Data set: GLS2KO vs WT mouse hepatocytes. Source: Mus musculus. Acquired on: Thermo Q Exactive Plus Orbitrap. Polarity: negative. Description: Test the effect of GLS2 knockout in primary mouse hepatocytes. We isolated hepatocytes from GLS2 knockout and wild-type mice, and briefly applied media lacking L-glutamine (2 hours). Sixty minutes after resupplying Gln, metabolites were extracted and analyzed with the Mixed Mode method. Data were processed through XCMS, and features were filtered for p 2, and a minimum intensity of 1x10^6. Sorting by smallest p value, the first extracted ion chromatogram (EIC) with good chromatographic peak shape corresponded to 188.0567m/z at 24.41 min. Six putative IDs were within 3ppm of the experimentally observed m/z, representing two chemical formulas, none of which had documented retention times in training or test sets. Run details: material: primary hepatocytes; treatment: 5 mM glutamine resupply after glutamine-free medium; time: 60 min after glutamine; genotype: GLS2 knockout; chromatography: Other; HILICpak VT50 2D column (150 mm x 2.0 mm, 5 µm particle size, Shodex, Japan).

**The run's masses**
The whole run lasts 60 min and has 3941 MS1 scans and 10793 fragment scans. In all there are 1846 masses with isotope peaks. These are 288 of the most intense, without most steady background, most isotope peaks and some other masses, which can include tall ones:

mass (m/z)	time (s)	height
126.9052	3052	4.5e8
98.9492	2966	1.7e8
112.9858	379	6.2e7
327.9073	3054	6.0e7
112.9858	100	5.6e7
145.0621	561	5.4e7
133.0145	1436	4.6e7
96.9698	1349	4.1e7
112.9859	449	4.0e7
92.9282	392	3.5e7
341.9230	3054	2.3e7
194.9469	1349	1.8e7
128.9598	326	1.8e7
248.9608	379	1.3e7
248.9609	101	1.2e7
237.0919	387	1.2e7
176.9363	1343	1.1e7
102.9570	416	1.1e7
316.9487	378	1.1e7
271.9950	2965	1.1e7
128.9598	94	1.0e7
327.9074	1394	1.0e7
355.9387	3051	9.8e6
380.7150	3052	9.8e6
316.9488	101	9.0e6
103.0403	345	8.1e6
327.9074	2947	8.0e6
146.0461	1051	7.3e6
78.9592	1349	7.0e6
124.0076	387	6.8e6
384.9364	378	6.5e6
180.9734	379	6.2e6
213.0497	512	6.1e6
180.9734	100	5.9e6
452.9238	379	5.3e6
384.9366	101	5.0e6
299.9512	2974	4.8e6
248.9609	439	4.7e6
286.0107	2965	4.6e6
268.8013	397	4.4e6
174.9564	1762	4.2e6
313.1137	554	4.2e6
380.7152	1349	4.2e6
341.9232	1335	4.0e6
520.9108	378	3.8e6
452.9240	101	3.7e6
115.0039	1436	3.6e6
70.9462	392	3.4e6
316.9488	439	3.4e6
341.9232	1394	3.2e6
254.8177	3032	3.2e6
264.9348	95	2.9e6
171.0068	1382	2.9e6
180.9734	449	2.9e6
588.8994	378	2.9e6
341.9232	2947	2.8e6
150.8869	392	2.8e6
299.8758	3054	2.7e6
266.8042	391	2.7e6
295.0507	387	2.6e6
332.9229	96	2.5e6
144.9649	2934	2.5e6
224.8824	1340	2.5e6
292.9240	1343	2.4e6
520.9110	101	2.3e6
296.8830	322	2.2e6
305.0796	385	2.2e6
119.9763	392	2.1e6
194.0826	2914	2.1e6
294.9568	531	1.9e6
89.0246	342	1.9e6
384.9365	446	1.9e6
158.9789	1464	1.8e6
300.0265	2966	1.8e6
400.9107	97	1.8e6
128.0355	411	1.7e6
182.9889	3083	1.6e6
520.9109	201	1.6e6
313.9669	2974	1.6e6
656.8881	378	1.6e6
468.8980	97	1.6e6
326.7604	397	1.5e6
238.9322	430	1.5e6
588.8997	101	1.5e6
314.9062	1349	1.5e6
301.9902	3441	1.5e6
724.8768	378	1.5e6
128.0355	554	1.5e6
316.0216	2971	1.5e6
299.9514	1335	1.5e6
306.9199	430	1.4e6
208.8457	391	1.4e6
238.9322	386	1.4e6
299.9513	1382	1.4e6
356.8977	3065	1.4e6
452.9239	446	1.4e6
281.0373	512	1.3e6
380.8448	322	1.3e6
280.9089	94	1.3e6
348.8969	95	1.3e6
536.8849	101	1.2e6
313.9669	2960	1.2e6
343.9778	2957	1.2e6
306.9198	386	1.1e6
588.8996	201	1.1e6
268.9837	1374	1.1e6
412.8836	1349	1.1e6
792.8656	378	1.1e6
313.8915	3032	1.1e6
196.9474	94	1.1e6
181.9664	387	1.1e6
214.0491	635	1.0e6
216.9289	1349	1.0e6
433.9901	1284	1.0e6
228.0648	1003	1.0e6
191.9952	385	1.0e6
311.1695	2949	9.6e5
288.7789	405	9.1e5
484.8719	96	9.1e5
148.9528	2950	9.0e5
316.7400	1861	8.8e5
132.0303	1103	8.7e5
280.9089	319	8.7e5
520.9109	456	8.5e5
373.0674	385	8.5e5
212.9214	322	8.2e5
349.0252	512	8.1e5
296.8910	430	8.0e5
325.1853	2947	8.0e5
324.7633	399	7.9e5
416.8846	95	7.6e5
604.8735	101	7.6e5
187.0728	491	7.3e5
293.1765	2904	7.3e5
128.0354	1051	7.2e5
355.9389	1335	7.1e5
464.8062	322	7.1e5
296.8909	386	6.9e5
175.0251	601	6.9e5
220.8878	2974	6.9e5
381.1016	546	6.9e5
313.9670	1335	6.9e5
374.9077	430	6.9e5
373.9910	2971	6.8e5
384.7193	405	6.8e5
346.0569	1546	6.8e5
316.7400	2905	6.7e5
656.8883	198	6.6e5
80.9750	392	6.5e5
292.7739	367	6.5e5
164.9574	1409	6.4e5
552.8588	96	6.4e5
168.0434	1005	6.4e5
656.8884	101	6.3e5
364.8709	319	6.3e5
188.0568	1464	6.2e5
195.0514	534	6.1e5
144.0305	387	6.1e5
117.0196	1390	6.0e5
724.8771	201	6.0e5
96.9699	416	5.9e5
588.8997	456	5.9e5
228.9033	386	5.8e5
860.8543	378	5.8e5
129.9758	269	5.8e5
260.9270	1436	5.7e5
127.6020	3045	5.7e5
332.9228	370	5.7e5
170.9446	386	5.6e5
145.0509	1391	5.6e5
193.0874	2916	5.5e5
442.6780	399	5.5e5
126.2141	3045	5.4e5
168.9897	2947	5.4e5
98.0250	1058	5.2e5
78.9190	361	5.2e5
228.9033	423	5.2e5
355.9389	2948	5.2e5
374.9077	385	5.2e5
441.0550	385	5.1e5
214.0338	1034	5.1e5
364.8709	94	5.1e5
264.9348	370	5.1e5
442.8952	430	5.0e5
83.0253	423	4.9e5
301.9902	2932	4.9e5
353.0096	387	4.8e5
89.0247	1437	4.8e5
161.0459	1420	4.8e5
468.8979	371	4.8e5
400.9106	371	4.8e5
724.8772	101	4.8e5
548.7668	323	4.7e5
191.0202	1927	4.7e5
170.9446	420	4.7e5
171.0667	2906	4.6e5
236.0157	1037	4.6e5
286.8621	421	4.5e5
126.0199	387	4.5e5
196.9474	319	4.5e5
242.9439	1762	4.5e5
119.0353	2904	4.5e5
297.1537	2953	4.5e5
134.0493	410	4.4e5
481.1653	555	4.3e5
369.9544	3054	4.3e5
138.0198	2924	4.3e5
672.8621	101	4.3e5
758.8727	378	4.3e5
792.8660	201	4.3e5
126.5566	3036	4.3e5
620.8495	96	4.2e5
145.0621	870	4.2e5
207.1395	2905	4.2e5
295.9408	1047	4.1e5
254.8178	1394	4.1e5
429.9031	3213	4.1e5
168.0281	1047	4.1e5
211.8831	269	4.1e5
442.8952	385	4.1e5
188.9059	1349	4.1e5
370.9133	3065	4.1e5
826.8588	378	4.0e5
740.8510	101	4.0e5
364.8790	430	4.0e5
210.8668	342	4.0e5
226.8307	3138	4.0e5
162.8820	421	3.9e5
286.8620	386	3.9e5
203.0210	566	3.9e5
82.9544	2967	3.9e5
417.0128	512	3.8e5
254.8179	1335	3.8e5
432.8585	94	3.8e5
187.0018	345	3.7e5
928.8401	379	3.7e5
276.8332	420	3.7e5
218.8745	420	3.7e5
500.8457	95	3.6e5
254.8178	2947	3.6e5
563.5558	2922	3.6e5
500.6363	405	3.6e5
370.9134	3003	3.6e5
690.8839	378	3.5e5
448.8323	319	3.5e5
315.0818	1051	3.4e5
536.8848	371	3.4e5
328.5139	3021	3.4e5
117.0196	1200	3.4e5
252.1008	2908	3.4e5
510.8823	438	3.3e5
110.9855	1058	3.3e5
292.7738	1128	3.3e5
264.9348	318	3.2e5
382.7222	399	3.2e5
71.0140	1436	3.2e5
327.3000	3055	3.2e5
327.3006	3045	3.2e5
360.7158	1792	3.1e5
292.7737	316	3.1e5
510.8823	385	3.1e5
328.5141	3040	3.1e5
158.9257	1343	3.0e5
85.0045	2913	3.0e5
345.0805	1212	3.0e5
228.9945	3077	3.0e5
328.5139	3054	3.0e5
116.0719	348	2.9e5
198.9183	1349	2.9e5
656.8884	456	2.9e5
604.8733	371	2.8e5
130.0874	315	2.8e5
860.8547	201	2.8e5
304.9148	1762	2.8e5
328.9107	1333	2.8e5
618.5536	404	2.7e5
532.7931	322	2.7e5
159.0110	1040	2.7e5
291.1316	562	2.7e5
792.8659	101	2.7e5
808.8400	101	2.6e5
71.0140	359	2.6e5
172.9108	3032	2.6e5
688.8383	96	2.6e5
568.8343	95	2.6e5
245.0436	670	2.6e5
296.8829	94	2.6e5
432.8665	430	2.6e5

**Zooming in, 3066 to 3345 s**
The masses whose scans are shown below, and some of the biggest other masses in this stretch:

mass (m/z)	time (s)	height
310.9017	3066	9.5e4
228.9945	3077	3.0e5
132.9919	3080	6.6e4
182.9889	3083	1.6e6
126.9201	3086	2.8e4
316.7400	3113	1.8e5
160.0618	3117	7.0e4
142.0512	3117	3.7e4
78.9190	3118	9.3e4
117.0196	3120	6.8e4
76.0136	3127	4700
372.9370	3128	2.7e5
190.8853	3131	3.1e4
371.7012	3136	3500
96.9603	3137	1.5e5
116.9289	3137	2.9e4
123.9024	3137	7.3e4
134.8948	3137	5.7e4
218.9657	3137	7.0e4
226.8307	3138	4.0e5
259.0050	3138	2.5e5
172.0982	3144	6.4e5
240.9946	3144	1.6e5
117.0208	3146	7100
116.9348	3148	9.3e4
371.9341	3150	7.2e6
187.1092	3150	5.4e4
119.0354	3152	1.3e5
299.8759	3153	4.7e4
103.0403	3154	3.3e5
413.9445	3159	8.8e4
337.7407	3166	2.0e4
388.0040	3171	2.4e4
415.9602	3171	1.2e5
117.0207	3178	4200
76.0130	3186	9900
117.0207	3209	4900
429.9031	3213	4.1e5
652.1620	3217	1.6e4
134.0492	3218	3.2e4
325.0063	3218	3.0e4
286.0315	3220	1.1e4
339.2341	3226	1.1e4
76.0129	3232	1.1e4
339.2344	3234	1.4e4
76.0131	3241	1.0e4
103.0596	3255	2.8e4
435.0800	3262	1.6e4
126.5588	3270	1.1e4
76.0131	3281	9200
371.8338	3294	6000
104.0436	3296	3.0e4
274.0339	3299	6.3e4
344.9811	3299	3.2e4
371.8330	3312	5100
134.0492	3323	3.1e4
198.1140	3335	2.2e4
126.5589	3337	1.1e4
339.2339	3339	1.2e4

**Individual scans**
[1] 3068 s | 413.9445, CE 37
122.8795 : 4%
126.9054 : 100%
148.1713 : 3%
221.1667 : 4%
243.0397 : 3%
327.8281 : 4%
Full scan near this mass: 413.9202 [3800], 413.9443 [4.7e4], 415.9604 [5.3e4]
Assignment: Reads as inorganic or metal-containing ion. (p = 0.65)

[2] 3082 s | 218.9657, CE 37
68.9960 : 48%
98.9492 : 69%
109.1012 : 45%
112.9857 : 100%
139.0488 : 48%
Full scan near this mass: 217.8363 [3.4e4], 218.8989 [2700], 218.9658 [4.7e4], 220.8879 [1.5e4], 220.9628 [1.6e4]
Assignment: Best ion formula, uncertain: C3H2ClF6O2-. Another ion of the same compound would help confirm this. Some main peaks are unassigned, so the spectrum may be mixed.

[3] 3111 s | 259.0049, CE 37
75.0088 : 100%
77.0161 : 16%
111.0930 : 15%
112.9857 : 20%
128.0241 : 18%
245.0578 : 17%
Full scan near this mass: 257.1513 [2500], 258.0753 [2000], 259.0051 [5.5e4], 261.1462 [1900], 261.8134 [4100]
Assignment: Tentative formulas, best first: C6H12O7PS- 0.08. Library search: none.

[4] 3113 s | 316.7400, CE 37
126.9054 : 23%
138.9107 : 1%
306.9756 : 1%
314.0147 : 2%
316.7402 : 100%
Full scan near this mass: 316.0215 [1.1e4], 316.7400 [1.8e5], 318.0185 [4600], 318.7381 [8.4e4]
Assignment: Reads as inorganic or metal-containing ion. (p = 0.65)

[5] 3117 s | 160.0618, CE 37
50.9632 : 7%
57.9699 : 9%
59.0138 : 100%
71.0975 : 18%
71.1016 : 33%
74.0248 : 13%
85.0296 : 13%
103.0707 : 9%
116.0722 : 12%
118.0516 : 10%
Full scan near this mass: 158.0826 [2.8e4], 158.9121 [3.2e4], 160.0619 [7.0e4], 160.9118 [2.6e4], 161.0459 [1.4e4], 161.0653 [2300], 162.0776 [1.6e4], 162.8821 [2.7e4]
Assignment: Ion C6H10NO4-, likely [M-H]- of C6H11NO4; structure open. (p = 0.79).
Chance of each structure for C6H11NO4 [M-H]-: 4-[acetyl(hydroxy)amino]butanoic acid, CC(=O)N(O)CCCC(=O)O 20%; 3-[(carboxymethyl)amino]butanoic acid, CC(CC(=O)O)NCC(=O)O 8%; O-Acetyl-L-homoserine, CC(=O)OCCC(N)C(=O)O 3%; not listed 69%
Fragment ions: 59.0138 = C2H3O2- (loss of C4H7NO2); 74.0248 = C2H4NO2- (loss of C4H6O2); 85.0296 = C4H5O2- (loss of C2H5NO2); 116.0722 = C5H10NO2- (loss of CO2); 118.0516 = C4H8NO3- (loss of C2H2O)

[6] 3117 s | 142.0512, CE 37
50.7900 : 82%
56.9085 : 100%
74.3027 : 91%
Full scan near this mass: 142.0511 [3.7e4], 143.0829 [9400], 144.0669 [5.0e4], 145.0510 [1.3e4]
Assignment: The ion is C6H8NO3-. Another ion of the same compound would help confirm this. Some main peaks are unassigned, so the spectrum may be mixed.

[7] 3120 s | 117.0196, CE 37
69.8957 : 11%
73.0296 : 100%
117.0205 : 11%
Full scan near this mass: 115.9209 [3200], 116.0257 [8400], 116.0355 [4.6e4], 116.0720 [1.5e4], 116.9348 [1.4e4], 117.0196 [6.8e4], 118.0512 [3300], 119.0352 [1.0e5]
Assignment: [M-H]- of C4H6O4; best candidate, uncertain: Succinic acid, O=C(O)CCC(=O)O. This scan alone may not settle the call. (p = 0.69).
Chance of each structure for C4H6O4 [M-H]-: Succinic acid, O=C(O)CCC(=O)O 69%; not listed 31%
Fragment ions: 73.0296 = C3H5O2- (loss of CO2); 117.0205 = precursor

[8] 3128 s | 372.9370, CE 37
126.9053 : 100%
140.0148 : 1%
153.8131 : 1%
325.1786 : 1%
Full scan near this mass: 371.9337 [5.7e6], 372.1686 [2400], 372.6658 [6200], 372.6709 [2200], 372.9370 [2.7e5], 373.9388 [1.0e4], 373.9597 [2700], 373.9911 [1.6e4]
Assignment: Reads as inorganic or metal-containing ion. (p = 0.65)

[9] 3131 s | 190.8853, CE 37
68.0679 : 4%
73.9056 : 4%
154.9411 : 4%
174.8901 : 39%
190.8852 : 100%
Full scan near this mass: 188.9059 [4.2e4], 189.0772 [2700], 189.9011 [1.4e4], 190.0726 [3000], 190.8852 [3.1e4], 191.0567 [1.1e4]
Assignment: Reads as inorganic or metal-containing ion. (p = 0.65)

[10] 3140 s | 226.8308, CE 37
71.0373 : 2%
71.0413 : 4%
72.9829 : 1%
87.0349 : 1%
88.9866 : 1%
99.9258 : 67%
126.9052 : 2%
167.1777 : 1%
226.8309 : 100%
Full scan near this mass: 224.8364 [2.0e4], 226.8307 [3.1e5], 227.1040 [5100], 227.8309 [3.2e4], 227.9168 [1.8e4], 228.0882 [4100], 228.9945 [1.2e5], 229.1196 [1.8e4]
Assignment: Reads as inorganic or metal-containing ion. (p = 0.65)

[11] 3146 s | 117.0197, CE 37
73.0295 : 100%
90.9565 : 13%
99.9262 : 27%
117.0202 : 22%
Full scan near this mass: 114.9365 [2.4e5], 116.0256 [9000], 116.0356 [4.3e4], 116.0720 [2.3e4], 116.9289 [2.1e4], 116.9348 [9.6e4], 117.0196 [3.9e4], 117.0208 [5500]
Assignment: Ion C4H5O4-, likely [M-H]- of C4H6O4; structure open. (p = 0.96).
Chance of each structure for C4H6O4 [M-H]-: Succinic acid, O=C(O)CCC(=O)O 37%; Methylmalonic acid, CC(C(=O)O)C(=O)O 6%; CC(O)C(=O)C(=O)O 6%; not listed 51%
Fragment ions: 73.0295 = C3H5O2- (loss of CO2); 117.0202 = precursor

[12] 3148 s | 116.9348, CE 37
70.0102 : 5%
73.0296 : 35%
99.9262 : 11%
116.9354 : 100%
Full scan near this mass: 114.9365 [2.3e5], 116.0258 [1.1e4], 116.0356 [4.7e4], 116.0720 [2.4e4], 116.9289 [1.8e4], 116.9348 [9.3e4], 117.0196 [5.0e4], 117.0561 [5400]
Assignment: Best ion formula, uncertain: C3H2Br-.

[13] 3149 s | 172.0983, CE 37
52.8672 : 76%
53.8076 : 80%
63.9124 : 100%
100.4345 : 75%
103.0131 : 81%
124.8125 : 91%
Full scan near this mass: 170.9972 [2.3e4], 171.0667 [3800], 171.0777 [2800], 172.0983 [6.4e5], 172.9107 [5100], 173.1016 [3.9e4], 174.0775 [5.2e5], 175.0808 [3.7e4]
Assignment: Best ion formula, uncertain: C8H14NO3-. This scan alone may not settle the call. Some main peaks are unassigned, so the spectrum may be mixed.

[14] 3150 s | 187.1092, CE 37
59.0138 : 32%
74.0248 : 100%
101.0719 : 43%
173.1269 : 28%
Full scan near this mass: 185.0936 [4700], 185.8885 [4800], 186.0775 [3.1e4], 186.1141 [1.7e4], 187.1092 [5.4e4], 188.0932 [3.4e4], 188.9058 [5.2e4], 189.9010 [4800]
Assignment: Ion C8H15N2O3-, likely [M-H]- of C8H16N2O3; structure open. (p = 0.98). Likely class: Carboxylic acids and derivatives.
Fragment ions: 59.0138 = C2H3O2- (loss of C6H12N2O); 74.0248 = C2H4NO2- (loss of C6H11NO); 101.0719 = C4H9N2O- (loss of C4H6O2)

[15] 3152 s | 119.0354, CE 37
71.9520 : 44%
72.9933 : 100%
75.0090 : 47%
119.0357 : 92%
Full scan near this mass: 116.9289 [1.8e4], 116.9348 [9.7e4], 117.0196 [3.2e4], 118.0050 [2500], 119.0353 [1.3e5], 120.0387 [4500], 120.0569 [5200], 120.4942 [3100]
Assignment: The ion is C4H7O4-. (p = 1.00).
Fragment ions: 72.9933 = C2HO3- (loss of C2H6O); 75.0090 = C2H3O3- (loss of C2H4O); 119.0357 = precursor

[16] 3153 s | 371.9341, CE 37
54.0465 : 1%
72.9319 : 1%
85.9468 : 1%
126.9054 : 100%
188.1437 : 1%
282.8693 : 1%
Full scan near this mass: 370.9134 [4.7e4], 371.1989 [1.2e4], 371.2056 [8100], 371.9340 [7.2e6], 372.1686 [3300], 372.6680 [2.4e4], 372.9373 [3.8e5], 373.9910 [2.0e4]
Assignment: Reads as inorganic or metal-containing ion. (p = 0.65)

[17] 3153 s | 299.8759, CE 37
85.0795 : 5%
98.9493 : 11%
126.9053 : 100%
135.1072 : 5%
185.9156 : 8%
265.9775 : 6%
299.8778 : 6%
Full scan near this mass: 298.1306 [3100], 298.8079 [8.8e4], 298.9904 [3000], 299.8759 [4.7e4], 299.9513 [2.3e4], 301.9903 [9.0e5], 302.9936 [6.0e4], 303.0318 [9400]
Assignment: Reads as inorganic or metal-containing ion. (p = 0.65)

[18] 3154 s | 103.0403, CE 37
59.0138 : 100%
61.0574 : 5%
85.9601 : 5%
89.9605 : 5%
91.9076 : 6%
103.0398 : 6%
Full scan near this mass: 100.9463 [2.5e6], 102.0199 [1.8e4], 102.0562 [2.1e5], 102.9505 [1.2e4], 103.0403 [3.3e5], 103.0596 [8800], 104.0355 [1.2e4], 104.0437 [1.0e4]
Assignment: The ion is C4H7O3-. (p = 1.00).
Fragment ions: 59.0138 = C2H3O2- (loss of C2H4O); 103.0398 = precursor

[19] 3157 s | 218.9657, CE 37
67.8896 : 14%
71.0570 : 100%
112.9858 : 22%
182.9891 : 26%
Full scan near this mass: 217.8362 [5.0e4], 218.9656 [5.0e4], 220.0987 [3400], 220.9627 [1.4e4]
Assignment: Best ion formula, uncertain: C3H2ClF6O2-. Another ion of the same compound would help confirm this. Some main peaks are unassigned, so the spectrum may be mixed.

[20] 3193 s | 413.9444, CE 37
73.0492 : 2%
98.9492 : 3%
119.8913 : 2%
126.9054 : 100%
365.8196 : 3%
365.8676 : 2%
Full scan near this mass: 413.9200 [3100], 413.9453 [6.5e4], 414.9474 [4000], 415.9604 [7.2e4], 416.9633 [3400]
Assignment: Reads as inorganic or metal-containing ion. (p = 0.65)

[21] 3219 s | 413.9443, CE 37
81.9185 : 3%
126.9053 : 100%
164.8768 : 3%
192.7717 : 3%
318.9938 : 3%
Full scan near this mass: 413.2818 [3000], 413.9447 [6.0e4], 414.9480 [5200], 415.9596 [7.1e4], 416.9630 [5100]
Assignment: Reads as inorganic or metal-containing ion. (p = 0.65)

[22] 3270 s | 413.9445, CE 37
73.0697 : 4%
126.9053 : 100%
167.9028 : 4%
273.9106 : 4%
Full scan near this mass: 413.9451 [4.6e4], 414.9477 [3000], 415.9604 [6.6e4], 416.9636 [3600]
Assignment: Reads as inorganic or metal-containing ion. (p = 0.65)

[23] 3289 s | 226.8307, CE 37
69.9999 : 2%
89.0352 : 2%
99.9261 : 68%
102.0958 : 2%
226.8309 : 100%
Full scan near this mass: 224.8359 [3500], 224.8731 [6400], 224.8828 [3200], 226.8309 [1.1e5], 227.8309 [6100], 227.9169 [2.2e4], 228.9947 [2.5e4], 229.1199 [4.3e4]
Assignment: Reads as inorganic or metal-containing ion. (p = 0.65)

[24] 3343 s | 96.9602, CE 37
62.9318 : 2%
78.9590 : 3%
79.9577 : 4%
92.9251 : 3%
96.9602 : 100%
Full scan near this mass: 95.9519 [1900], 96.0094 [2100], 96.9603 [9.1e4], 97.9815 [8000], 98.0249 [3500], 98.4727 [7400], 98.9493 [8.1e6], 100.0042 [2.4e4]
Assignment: Reads as inorganic or metal-containing ion. (p = 0.65)

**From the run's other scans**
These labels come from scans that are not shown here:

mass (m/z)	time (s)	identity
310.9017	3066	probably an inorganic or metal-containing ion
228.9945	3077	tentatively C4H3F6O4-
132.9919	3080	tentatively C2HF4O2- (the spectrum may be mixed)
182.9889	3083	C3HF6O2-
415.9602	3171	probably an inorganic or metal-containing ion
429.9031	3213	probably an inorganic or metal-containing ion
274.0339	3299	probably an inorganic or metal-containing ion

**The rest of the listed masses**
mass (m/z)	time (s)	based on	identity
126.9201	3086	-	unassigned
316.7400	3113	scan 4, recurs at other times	probably an inorganic or metal-containing ion (perhaps background, or a peak's tail)
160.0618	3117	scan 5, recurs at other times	probably C6H11NO4 [M-H]- (perhaps background, or a peak's tail)
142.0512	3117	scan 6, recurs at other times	probably C6H8NO3- (the spectrum may be mixed) (perhaps background, or a peak's tail)
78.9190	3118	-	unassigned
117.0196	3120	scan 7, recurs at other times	tentatively Succinic acid, C4H6O4 [M-H]- (perhaps background, or a peak's tail)
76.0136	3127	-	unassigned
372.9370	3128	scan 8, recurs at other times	probably an inorganic or metal-containing ion (perhaps background, or a peak's tail)
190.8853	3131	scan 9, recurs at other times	probably an inorganic or metal-containing ion (perhaps background, or a peak's tail)
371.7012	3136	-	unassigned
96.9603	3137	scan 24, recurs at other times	probably an inorganic or metal-containing ion (perhaps background, or a peak's tail)
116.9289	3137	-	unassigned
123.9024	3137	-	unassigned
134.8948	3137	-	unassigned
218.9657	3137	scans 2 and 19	tentatively C3H2ClF6O2- (the spectrum may be mixed)
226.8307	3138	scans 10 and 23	probably an inorganic or metal-containing ion
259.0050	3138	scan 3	unassigned
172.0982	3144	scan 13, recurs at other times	tentatively C8H14NO3- (the spectrum may be mixed) (perhaps background, or a peak's tail)
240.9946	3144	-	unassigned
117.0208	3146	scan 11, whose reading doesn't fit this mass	unassigned
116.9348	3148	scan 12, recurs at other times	tentatively C3H2Br- (perhaps background, or a peak's tail)
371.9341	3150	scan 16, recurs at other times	probably an inorganic or metal-containing ion (perhaps background, or a peak's tail)
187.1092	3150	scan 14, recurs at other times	probably C8H16N2O3 [M-H]- (perhaps background, or a peak's tail)
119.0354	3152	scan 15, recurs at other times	C4H7O4- (perhaps background, or a peak's tail)
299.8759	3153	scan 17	probably an inorganic or metal-containing ion
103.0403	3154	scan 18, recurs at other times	C4H7O3- (perhaps background, or a peak's tail)
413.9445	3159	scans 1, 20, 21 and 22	probably an inorganic or metal-containing ion
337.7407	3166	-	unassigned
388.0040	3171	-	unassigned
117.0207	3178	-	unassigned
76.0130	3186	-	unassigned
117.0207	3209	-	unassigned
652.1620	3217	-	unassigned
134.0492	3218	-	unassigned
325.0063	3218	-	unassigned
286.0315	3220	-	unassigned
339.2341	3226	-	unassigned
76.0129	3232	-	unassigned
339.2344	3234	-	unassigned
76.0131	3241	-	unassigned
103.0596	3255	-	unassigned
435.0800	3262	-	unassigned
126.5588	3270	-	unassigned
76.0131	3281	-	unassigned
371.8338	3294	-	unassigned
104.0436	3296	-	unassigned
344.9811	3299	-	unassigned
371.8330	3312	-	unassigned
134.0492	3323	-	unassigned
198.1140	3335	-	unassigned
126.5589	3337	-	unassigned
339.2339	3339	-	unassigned